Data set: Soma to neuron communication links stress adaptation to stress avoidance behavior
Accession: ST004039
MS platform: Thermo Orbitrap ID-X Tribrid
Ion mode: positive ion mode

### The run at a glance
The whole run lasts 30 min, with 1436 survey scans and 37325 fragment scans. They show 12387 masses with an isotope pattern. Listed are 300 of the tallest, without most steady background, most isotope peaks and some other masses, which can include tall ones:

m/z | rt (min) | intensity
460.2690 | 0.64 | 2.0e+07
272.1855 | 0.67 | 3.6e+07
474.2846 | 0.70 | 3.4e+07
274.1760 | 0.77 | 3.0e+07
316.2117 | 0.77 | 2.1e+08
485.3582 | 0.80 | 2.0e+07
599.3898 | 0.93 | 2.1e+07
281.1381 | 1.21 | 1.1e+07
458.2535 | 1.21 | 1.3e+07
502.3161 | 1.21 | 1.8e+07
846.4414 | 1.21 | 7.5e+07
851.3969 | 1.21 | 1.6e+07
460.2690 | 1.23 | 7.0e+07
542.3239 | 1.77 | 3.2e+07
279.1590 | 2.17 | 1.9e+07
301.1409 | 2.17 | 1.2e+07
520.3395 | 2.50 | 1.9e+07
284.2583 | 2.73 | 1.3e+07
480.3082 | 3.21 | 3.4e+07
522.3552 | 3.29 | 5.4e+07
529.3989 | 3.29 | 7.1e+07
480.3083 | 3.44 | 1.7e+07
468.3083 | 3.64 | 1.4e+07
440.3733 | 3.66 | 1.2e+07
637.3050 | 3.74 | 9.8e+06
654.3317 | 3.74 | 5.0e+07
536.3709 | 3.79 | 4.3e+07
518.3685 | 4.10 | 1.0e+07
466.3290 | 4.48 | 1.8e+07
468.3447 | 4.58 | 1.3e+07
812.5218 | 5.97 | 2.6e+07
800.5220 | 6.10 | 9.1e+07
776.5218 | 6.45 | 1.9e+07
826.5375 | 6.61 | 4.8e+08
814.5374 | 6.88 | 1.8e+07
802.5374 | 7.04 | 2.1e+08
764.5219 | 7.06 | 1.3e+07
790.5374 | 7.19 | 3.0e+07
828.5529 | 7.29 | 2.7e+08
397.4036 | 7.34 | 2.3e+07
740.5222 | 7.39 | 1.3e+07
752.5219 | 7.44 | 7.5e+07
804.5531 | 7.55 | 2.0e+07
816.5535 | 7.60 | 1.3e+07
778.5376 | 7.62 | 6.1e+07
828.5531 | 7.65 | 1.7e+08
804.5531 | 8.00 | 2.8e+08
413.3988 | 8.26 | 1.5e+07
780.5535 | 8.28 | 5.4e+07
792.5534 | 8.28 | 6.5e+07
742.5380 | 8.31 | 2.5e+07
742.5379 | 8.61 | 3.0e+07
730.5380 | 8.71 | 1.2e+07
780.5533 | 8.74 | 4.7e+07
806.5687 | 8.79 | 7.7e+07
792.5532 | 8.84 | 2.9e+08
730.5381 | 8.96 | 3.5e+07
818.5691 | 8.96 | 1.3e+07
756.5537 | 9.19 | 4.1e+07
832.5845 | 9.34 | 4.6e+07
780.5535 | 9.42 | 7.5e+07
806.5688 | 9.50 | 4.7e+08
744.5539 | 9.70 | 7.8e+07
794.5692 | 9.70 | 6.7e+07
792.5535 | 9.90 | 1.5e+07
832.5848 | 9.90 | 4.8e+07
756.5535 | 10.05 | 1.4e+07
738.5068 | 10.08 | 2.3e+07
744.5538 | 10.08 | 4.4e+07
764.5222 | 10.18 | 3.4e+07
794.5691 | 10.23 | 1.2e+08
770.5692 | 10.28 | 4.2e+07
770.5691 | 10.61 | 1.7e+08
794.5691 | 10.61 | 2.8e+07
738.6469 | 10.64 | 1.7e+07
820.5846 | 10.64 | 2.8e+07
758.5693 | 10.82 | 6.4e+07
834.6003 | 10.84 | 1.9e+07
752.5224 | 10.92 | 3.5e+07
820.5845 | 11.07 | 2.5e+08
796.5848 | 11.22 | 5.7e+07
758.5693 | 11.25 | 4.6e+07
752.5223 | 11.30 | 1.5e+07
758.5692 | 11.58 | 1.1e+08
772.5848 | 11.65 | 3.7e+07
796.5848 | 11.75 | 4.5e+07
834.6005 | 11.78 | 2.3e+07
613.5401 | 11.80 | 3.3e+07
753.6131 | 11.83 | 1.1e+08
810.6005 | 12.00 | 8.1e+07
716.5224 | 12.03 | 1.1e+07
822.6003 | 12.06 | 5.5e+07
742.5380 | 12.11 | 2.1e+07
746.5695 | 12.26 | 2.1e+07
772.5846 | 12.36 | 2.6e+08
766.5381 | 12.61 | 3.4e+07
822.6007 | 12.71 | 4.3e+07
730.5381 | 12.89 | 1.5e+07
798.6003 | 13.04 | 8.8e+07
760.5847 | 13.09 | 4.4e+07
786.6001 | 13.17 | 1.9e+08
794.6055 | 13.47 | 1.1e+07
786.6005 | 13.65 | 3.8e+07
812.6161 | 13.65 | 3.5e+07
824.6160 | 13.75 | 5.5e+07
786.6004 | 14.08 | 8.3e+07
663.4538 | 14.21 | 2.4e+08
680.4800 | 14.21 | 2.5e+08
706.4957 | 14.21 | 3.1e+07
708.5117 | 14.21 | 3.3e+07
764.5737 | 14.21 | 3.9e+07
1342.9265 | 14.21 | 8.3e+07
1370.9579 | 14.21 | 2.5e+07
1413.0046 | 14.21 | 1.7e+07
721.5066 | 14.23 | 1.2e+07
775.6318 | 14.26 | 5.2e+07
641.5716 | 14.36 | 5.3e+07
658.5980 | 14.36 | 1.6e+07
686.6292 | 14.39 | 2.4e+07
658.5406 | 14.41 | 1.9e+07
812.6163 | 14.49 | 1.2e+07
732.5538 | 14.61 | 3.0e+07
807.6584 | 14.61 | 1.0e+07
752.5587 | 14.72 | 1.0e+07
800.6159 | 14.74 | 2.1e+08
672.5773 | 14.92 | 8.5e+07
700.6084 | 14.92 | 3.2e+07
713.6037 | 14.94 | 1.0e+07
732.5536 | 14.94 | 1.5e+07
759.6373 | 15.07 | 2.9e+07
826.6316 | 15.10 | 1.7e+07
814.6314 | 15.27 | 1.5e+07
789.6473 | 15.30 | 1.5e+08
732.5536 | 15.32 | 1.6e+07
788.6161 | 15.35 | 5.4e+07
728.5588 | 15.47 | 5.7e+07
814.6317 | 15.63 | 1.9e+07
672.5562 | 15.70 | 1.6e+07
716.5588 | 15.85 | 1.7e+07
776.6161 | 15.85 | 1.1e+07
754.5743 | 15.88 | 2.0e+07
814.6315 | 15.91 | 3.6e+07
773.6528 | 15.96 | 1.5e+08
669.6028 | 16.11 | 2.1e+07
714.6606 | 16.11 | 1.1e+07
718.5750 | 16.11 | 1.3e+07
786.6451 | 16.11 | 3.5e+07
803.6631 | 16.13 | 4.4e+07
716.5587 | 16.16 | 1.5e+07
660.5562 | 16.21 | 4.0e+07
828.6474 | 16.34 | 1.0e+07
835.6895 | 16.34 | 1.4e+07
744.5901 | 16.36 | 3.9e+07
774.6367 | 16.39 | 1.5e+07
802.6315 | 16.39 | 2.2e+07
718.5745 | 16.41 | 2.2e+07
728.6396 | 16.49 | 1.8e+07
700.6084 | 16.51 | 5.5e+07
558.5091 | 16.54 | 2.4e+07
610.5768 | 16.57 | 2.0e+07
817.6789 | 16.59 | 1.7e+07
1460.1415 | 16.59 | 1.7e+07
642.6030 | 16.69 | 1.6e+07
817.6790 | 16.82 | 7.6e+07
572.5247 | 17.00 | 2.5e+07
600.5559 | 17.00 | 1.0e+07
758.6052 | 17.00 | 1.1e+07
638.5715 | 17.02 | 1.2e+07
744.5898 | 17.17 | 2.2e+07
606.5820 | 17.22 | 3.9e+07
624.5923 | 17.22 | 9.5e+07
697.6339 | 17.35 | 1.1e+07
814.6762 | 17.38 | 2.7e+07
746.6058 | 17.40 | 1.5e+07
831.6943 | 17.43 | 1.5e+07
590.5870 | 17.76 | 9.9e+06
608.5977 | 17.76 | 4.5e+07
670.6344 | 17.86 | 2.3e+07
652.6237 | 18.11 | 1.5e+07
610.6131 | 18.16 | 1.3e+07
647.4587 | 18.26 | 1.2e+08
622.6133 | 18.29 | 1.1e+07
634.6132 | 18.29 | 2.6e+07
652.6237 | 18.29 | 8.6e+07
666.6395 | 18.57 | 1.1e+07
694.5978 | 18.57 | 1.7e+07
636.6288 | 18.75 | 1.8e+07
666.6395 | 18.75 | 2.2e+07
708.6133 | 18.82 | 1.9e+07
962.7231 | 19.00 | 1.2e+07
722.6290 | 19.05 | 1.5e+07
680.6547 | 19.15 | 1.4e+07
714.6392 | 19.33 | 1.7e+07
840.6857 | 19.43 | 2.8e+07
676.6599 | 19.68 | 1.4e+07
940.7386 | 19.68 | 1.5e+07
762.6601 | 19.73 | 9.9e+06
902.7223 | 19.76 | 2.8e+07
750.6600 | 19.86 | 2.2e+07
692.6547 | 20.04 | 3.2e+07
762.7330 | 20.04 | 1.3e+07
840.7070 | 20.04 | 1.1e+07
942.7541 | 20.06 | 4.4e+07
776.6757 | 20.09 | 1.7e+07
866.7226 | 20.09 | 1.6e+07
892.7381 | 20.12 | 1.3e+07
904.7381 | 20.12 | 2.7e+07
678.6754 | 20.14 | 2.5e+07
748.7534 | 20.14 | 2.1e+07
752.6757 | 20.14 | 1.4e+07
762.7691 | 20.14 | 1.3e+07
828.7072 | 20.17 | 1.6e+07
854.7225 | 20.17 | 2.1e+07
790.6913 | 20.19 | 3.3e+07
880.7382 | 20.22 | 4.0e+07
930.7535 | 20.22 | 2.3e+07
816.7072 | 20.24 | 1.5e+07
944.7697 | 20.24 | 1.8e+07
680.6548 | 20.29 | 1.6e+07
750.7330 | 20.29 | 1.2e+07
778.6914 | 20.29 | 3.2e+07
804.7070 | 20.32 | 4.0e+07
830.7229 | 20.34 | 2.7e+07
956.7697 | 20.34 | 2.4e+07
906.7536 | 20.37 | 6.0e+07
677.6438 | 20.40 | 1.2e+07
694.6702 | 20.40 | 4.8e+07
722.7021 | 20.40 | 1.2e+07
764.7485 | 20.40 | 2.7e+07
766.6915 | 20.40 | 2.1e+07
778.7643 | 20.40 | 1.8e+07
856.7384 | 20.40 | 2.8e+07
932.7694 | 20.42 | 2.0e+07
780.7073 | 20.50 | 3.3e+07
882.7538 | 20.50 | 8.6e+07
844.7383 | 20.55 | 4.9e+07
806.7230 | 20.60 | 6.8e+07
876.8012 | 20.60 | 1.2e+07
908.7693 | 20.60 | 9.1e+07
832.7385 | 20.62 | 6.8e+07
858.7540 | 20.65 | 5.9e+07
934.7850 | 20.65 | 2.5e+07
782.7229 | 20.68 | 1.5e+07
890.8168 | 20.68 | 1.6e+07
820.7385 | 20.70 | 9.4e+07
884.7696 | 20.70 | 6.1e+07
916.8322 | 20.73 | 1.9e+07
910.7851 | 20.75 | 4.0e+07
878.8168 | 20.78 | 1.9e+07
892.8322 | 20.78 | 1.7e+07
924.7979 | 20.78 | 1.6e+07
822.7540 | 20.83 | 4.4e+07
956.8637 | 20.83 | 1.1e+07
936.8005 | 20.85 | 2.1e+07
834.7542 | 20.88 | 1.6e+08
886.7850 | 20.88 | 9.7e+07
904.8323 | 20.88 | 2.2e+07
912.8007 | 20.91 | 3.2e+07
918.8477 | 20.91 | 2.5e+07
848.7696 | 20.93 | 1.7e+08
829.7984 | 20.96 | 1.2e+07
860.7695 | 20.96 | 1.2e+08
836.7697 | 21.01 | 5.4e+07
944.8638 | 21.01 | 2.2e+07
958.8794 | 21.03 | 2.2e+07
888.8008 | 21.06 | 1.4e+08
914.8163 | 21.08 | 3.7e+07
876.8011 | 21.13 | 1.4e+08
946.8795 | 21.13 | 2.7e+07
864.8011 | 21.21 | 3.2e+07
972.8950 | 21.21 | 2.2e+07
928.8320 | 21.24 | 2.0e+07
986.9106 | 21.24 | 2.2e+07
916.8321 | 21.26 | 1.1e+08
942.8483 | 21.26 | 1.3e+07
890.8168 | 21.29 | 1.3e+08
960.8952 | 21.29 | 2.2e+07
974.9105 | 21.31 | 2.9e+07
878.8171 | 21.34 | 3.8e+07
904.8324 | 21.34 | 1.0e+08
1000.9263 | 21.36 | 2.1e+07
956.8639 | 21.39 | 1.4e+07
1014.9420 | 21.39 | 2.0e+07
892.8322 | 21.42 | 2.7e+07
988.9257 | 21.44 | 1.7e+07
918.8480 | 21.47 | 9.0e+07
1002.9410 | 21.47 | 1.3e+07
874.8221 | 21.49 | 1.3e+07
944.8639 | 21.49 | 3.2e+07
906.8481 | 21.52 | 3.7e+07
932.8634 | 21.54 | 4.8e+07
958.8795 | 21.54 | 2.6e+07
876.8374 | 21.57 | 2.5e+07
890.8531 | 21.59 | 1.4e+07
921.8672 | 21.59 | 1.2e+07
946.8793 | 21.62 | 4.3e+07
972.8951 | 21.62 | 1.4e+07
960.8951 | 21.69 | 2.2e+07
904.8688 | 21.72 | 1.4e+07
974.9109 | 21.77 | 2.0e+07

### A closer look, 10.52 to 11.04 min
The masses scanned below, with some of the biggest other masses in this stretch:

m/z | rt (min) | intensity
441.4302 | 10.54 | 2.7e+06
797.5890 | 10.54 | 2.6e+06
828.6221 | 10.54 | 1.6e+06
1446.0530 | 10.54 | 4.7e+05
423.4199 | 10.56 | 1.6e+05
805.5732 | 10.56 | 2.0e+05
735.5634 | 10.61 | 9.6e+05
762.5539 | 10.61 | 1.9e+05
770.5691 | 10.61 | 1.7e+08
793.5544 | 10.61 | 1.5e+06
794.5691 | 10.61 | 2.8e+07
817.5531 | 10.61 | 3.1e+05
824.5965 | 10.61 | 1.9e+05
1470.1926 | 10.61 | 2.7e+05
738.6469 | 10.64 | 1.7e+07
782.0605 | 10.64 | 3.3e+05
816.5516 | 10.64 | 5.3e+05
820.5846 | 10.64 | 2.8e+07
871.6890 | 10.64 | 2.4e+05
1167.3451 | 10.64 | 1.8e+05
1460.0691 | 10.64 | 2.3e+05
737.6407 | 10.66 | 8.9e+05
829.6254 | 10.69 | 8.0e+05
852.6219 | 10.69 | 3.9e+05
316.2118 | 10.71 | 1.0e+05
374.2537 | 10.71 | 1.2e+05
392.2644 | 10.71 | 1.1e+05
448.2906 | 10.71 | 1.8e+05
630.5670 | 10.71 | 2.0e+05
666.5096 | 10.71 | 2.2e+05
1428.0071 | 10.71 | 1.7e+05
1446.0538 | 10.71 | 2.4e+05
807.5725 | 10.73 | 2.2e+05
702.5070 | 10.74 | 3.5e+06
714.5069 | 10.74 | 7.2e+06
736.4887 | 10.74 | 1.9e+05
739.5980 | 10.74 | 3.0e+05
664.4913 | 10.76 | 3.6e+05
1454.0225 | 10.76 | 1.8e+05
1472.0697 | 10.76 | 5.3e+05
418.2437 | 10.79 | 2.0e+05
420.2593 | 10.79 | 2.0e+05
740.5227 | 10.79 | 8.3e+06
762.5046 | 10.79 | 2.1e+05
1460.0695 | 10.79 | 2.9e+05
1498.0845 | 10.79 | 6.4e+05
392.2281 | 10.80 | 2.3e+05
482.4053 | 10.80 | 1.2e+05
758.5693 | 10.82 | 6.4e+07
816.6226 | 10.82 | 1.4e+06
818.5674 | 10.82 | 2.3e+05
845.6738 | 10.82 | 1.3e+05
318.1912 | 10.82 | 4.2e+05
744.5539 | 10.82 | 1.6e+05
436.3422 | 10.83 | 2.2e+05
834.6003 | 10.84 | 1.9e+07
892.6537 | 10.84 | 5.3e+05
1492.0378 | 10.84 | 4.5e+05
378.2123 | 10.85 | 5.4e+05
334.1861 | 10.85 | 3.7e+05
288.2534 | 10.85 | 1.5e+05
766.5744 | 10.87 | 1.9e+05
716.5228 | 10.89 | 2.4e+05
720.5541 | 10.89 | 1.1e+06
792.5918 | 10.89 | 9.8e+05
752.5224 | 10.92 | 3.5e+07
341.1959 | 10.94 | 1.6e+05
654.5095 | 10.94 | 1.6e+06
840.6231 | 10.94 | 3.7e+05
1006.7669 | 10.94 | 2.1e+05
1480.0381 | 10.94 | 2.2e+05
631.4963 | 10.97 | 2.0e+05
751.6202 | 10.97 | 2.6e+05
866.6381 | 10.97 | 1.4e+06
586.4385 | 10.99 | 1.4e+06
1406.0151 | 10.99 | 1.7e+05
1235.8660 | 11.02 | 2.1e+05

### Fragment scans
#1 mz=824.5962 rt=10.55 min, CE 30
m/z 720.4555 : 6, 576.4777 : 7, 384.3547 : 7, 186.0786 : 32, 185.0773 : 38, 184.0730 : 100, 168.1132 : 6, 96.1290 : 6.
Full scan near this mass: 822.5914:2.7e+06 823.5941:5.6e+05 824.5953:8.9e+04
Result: Likely the lipid PC 38:6 (C46H80NO8P, [M+NH4]+). The selected precursor is its M+1 isotope peak. Confidence 0.73.

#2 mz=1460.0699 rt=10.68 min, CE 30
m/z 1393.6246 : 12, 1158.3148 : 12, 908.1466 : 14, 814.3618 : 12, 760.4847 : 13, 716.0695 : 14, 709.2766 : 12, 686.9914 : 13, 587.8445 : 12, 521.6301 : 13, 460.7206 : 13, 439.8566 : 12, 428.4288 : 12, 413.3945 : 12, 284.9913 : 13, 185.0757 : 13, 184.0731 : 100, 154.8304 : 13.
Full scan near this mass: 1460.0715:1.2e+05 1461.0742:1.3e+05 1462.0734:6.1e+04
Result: Ion formula probably C80H153N2O16P2+. This ion alone may not settle the call. Much of the strong signal is not assigned to this ion.

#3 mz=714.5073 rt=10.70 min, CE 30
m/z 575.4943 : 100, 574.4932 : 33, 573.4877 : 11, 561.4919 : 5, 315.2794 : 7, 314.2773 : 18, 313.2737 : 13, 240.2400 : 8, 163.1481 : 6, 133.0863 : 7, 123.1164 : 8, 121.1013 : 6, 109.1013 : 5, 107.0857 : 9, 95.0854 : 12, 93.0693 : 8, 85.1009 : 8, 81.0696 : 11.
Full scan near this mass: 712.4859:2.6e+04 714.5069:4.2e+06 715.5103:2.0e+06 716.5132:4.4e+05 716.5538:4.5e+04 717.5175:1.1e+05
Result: Likely formula C39H72NO8P ([M+H]+, ion C39H73NO8P+). Confidence 0.96.
Peaks:
  81.0696 = C6H9+
  85.1009 = C6H13+
  93.0693 = C7H9+
  95.0854 = C7H11+
  107.0857 = C8H11+
  109.1013 = C8H13+
  121.1013 = C9H13+
  123.1164 = C9H15+
  163.1481 = C12H19+
  313.2737 = C19H37O3+
  573.4877 = C37H65O4+
  574.4932 = C33H69NO4P+

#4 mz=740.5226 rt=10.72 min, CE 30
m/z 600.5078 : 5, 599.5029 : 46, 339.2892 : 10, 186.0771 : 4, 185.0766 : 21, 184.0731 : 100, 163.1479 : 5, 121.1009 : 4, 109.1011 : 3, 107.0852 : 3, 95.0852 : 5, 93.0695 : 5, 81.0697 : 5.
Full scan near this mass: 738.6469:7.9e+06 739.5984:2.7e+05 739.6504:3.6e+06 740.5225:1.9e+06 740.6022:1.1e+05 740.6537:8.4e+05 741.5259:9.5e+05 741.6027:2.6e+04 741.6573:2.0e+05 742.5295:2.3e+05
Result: Ion formula C41H75NO8P+; adduct and structure open. Confidence 1.00. Class: Glycerophospholipids.
Peaks:
  81.0697 = C6H9+
  93.0695 = C7H9+
  95.0852 = C7H11+
  121.1009 = C9H13+
  163.1479 = C12H19+
  184.0731 = C5H15NO4P+
  339.2892 = C21H39O3+
  599.5029 = C39H67O4+

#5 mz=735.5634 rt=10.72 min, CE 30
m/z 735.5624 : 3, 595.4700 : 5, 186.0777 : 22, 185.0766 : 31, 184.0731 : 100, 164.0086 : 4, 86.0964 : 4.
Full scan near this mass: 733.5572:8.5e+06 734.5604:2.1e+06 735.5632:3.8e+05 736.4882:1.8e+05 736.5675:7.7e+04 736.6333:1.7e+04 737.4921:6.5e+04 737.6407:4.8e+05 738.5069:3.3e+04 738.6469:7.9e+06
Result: Ion formula C39H80N2O8P+; adduct and structure open. This ion alone may not settle the call. Confidence 0.92.
Peaks:
  86.0964 = C5H12N+
  184.0731 = C5H15NO4P+
  595.4700 = C32H68O7P+
  735.5624 = C39H80N2O8P+ precursor

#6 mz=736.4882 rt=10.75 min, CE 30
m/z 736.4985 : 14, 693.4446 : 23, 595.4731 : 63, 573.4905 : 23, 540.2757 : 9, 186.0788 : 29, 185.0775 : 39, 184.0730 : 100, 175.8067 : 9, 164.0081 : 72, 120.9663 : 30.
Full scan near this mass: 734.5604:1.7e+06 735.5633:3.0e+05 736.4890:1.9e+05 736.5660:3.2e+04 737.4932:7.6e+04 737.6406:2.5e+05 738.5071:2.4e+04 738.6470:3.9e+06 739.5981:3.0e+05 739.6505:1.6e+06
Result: Elutes with scan 3, and together they fit one molecule, C39H72NO8P, as [M+H]+ there and [M+Na]+ here. That would make the ion C39H72NNaO8P+.
Peaks:
  164.0081 = C2H8NNaO4P+
  693.4446 = C37H67NaO8P+ (C2H5N lost)

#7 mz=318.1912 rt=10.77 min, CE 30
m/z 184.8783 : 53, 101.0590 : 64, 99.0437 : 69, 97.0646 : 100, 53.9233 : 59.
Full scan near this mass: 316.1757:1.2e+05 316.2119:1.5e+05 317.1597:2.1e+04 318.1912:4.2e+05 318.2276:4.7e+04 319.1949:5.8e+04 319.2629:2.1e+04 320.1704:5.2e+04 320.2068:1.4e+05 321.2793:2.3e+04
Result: Ion formula probably C15H28NO6+. A better scan would help confirm this. Confidence 0.83.
Peaks:
  97.0646 = C6H9O+
  99.0437 = C5H7O2+
  101.0590 = C5H9O2+

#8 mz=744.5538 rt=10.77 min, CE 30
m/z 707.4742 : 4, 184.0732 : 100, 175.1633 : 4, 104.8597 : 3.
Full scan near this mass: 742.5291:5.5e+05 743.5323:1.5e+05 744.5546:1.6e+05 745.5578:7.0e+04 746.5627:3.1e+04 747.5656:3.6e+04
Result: Likely formula C41H78NO8P ([M+H]+, ion C41H79NO8P+). Confidence 0.90. Class: Glycerophospholipids.
Peaks:
  184.0732 = C5H15NO4P+

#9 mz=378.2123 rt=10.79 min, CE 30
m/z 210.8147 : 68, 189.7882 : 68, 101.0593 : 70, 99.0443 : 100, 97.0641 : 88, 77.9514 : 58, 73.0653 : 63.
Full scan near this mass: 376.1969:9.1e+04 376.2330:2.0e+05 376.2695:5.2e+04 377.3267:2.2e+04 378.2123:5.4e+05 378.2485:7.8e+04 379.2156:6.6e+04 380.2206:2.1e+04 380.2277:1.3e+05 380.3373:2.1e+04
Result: Ion formula probably C17H32NO8+. A better scan would help confirm this. Confidence 0.89.
Peaks:
  73.0653 = C4H9O+
  97.0641 = C6H9O+
  99.0443 = C5H7O2+
  101.0593 = C5H9O2+

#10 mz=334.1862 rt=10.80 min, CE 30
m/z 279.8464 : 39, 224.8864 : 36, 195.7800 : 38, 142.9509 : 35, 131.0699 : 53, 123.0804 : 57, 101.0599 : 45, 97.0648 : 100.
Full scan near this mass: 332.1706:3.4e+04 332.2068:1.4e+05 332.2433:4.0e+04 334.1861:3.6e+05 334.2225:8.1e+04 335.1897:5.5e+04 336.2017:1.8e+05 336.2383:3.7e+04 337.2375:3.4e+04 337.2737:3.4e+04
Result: Ion formula probably C15H28NO7+. A better scan would help confirm this. Confidence 0.88.
Peaks:
  97.0648 = C6H9O+
  101.0599 = C5H9O2+
  123.0804 = C8H11O+
  131.0699 = C6H11O3+

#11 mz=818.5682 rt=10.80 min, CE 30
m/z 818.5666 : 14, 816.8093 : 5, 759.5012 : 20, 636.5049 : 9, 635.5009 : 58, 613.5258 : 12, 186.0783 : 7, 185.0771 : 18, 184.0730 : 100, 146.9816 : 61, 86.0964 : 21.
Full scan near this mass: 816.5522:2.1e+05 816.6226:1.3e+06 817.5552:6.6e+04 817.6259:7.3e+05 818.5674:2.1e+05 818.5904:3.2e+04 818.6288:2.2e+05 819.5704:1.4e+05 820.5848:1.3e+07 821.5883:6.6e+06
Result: Ion formula probably C45H82NNaO8P+. Confidence 0.82. The spectrum may be mixed.
Peaks:
  86.0964 = C5H12N+
  146.9816 = C2H5NaO4P+
  818.5666 = C45H82NNaO8P+ precursor

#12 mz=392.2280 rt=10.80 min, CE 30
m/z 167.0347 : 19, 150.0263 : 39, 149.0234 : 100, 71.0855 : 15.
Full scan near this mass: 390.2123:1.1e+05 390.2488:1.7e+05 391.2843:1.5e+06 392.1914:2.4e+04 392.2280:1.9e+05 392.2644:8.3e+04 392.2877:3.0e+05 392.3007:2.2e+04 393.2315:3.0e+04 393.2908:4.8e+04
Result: [M+NH4]+ of C18H30O8; a weak lead is CCC=CCC1C(CC(=O)O)CCC1OC1OC(CO)C(O)C(O)C1O or something close to it. The call may need more than this one scan. Confidence 0.51. The spectrum may be mixed.
Peaks:
  71.0855 = C5H11+
  149.0234 = C8H5O3+
Structure candidates for C18H30O8 [M+NH4]+, most likely first:
  CCC=CCC1C(CC(=O)O)CCC1OC1OC(CO)C(O)C(O)C1O: 27%
  CCC=CCC1CCC(OC2OC(CO)C(O)C(O)C2O)C1CC(=O)O: 4%
  not listed: 69%

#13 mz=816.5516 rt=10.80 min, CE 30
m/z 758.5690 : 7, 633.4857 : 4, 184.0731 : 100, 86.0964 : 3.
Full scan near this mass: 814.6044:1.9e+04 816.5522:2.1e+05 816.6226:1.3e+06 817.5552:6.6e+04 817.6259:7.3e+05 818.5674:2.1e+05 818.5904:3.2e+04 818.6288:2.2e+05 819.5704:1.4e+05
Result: Ion formula C45H80NNaO8P+; adduct and structure open. This ion alone may not settle the call. Confidence 0.98.

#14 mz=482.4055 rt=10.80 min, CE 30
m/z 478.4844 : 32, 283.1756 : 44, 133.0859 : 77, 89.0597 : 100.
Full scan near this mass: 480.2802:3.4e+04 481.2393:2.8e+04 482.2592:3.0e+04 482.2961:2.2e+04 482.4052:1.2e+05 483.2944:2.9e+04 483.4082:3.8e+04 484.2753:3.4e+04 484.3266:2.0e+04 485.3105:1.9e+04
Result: Likely formula C25H52O7 ([M+NH4]+, ion C25H56NO7+). A better scan would help confirm this. Confidence 0.87.
Peaks:
  283.1756 = C12H27O7+
Structure candidates for C25H52O7 [M+NH4]+, most likely first:
  CCCCCCCCCCCCCOCCOCCOCCOCCOCCOCCO: 25%
  CCCCCCCCCCCC(C)OCCOCCOCCOCCOCCOCCO (in silico): 5%
  not listed: 70%

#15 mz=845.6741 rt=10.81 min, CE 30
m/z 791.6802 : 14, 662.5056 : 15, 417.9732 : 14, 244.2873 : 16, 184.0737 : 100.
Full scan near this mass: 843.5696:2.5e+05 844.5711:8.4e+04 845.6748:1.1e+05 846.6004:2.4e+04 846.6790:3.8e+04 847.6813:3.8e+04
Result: Ion formula probably C47H94N2O8P+.
Peaks:
  184.0737 = C5H15NO4P+

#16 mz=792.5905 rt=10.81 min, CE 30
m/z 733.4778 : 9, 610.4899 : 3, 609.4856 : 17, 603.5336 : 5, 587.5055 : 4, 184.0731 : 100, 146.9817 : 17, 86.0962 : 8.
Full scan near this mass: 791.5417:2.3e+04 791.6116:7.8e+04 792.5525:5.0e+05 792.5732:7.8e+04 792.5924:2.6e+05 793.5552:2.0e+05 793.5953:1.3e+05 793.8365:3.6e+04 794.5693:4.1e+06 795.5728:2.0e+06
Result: Likely the lipid PC O-38:6 (C46H82NO7P, [M+H]+). Confidence 0.90. The spectrum may be mixed.
Peaks:
  86.0962 = C5H12N+
  184.0731 = C5H15NO4P+
  603.5336 = C39H71O4+

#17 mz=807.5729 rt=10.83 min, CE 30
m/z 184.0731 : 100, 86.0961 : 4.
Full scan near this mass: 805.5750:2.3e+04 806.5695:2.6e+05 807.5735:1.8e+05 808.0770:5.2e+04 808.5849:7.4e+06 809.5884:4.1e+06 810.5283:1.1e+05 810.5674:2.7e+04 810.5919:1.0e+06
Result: Likely the lipid PC 38:6 (C46H80NO8P, [M+H]+). The selected precursor is its M+1 isotope peak. Confidence 0.78.

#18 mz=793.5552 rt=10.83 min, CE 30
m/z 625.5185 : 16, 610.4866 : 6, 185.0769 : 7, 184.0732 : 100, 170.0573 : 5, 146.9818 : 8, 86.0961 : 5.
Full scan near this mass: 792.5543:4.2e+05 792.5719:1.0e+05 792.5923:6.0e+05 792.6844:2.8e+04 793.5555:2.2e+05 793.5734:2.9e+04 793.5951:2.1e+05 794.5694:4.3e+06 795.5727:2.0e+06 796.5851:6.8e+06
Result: Ion formula probably C45H79NO8P+. The spectrum may be mixed.

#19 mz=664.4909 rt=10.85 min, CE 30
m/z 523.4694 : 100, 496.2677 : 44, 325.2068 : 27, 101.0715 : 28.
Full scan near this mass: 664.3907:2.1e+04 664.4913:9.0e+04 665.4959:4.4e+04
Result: Ion formula C35H71NO8P+; adduct and structure open.

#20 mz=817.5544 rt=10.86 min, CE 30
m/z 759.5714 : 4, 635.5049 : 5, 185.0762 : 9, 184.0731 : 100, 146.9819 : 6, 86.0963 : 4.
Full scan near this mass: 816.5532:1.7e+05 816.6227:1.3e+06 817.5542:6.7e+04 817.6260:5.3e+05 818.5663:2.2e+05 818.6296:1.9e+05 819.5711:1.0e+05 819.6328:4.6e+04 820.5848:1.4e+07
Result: Ion formula probably C47H79NO8P+. The spectrum may be mixed.

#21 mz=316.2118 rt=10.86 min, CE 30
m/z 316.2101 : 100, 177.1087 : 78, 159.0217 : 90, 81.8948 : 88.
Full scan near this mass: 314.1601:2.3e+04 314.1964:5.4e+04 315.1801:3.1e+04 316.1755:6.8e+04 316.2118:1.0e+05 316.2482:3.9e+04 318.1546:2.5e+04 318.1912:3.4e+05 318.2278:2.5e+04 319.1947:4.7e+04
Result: Ion formula probably C16H30NO5+. A better scan would help confirm this. The spectrum may be mixed.

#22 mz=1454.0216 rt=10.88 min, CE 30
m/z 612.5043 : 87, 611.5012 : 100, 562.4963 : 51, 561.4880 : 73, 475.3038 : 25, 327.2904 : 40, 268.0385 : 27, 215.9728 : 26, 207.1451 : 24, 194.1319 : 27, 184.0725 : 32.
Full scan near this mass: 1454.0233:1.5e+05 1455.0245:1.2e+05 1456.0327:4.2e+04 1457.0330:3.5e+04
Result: Ion formula C78H148N2NaO16P2+; adduct and structure open. This ion alone may not settle the call. Much of the strong signal is not assigned to this ion.

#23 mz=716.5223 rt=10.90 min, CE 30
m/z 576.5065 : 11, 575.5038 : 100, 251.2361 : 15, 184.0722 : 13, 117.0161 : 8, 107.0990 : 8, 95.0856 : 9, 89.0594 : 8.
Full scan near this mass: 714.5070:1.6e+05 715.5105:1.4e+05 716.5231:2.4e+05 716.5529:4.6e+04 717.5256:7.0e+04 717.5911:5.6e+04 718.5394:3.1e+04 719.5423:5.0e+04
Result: Ion formula C39H75NO8P+; adduct and structure open. Confidence 0.98. Class: Glycerophospholipids.
Peaks:
  95.0856 = C7H11+
  184.0722 = C5H15NO4P+
  251.2361 = C17H31O+
  575.5038 = C37H67O4+

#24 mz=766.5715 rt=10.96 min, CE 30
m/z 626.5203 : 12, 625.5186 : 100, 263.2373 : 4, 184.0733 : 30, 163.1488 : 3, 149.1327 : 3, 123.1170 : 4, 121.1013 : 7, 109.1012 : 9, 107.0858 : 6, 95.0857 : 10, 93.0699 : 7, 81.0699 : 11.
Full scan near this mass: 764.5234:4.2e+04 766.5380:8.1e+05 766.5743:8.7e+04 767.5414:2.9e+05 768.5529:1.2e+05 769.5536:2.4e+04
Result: Ion formula probably C44H81NO7P+. A better scan would help confirm this. Confidence 0.71. The spectrum may be mixed.
Peaks:
  81.0699 = C6H9+
  93.0699 = C7H9+
  95.0857 = C7H11+
  107.0858 = C8H11+
  109.1012 = C8H13+
  121.1013 = C9H13+
  184.0733 = C5H15NO4P+
  263.2373 = C18H31O+
  625.5186 = C41H69O4+

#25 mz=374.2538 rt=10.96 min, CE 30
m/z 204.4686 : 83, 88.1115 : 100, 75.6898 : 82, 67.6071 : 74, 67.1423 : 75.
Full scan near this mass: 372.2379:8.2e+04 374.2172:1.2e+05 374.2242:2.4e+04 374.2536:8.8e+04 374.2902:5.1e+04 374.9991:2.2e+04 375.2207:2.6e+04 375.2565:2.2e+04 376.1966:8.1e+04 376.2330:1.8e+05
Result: Ion formula probably C19H36NO6+. A better scan would help confirm this. Much of the strong signal is not assigned to this ion. The spectrum may be mixed.

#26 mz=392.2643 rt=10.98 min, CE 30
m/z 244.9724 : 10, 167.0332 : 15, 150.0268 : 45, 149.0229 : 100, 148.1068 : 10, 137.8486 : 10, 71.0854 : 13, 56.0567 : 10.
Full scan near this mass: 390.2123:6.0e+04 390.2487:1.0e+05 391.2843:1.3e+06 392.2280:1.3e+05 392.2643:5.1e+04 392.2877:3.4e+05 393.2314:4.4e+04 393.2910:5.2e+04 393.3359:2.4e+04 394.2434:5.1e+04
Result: Ion formula probably C19H38NO7+. The call may need more than this one scan. Confidence 0.68. The spectrum may be mixed.
Peaks:
  71.0854 = C5H11+
  149.0229 = C8H5O3+
  167.0332 = C8H7O4+

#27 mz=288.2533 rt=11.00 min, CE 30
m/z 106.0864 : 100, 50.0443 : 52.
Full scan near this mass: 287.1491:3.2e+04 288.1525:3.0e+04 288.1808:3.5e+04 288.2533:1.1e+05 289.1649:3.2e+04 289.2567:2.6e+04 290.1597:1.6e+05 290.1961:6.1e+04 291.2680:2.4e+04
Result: Likely formula C16H33NO3 ([M+H]+, ion C16H34NO3+). A better scan would help confirm this. Confidence 0.72.
Peaks:
  106.0864 = C4H12NO2+
Structure candidates for C16H33NO3 [M+H]+, most likely first:
  Lauryl diethanolamide, CCCCCCCCCCCC(=O)N(CCO)CCO: 29%
  not listed: 71%

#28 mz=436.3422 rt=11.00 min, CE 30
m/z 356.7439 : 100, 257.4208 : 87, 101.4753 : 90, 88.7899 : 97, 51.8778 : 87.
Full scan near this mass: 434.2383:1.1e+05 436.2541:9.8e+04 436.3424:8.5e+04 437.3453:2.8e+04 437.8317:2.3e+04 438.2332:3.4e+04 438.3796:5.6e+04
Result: Ion formula C26H46NO4+; adduct and structure open. A better scan would help confirm this. Much of the strong signal is not assigned to this ion. The spectrum may be mixed.

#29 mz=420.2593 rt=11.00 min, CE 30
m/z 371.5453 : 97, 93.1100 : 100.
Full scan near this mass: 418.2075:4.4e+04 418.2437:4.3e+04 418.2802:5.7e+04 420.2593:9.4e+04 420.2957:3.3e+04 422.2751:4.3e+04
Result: Ion formula probably C20H38NO8+. This ion alone may not settle the call. Much of the strong signal is not assigned to this ion.

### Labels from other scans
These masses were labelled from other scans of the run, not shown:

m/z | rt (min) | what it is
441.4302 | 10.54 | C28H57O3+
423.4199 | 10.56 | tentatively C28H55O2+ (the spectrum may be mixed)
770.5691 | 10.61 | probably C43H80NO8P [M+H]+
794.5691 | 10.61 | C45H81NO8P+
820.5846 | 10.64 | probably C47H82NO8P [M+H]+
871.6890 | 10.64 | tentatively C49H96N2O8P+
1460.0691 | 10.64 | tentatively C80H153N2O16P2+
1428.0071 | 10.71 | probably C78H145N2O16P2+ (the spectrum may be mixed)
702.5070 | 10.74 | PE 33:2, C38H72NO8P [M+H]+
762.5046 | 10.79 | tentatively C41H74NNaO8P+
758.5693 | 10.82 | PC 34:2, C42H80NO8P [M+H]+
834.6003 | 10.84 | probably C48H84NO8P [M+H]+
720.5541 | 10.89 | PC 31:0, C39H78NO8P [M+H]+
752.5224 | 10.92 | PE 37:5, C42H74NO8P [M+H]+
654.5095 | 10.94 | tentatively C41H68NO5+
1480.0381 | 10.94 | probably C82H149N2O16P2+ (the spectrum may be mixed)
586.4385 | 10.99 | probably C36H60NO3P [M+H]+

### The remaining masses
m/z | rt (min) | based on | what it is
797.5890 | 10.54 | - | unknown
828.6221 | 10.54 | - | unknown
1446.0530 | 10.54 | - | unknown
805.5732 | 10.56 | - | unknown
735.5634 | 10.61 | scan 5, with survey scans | probably an isotope peak of 732.5536, and not the ion that its scan alone suggests
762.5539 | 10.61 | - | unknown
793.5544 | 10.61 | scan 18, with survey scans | probably an isotope peak of 792.5512
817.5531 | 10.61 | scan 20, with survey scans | probably an isotope peak of 816.5516
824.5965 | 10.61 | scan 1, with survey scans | probably an isotope peak of 820.5846
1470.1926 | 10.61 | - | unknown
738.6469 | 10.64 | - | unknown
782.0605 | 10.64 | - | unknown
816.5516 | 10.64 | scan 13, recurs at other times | probably C45H80NNaO8P+ (perhaps background, or a peak's tail)
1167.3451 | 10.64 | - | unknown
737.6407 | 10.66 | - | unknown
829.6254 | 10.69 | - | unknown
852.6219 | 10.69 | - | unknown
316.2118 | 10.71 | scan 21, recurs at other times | tentatively C16H30NO5+ (the spectrum may be mixed) (perhaps background, or a peak's tail)
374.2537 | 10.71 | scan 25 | tentatively C19H36NO6+ (the spectrum may be mixed)
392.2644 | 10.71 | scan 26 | tentatively C19H38NO7+ (the spectrum may be mixed)
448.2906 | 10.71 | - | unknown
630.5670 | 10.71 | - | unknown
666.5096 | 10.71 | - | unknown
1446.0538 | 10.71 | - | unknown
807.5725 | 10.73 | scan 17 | perhaps an isotope peak of C46H81NO8P+
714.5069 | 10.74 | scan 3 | probably C39H72NO8P [M+H]+
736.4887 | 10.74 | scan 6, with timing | probably [M+Na]+ of the molecule that gives 714.5069 (C39H72NO8P)
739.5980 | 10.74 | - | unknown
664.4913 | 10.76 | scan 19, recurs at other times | probably C35H71NO8P+ (perhaps background, or a peak's tail)
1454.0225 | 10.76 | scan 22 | probably C78H148N2NaO16P2+ (the spectrum may be mixed)
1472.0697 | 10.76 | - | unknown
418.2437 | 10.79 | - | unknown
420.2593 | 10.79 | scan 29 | tentatively C20H38NO8+ (the spectrum may be mixed)
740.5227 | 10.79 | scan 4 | C41H75NO8P+
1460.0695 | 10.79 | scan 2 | tentatively C80H153N2O16P2+ (the spectrum may be mixed)
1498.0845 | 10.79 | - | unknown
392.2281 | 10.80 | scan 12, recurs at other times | tentatively CCC=CCC1C(CC(=O)O)CCC1OC1OC(CO)C(O)C(O)C1O or an isomer, C18H30O8 [M+NH4]+ (the spectrum may be mixed) (perhaps background, or a peak's tail)
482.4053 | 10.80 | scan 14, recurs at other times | probably C25H52O7 [M+NH4]+ (perhaps background, or a peak's tail)
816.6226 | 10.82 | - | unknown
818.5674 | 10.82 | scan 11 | tentatively C45H82NNaO8P+ (the spectrum may be mixed)
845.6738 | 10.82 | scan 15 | tentatively C47H94N2O8P+
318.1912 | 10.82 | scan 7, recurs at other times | tentatively C15H28NO6+ (perhaps background, or a peak's tail)
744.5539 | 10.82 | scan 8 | probably C41H78NO8P [M+H]+
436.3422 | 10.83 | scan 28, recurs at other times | probably C26H46NO4+ (the spectrum may be mixed) (perhaps background, or a peak's tail)
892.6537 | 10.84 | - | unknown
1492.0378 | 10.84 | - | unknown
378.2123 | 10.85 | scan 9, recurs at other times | tentatively C17H32NO8+ (perhaps background, or a peak's tail)
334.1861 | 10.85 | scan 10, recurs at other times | tentatively C15H28NO7+ (perhaps background, or a peak's tail)
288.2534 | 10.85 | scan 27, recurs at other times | probably C16H33NO3 [M+H]+ (perhaps background, or a peak's tail)
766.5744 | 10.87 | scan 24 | tentatively C44H81NO7P+ (the spectrum may be mixed)
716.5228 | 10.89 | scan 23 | C39H75NO8P+
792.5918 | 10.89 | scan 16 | likely PC O-38:6, C46H82NO7P [M+H]+ (the spectrum may be mixed)
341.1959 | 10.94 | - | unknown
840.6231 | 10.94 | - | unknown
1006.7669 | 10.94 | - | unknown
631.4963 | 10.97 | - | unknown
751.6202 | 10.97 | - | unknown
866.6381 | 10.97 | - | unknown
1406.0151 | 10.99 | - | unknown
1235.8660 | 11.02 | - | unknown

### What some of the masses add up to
- At 10.74 min, 2 masses probably come from one molecule, C39H72NO8P: 714.5069 [M+H]+ and 736.4887 [M+Na]+.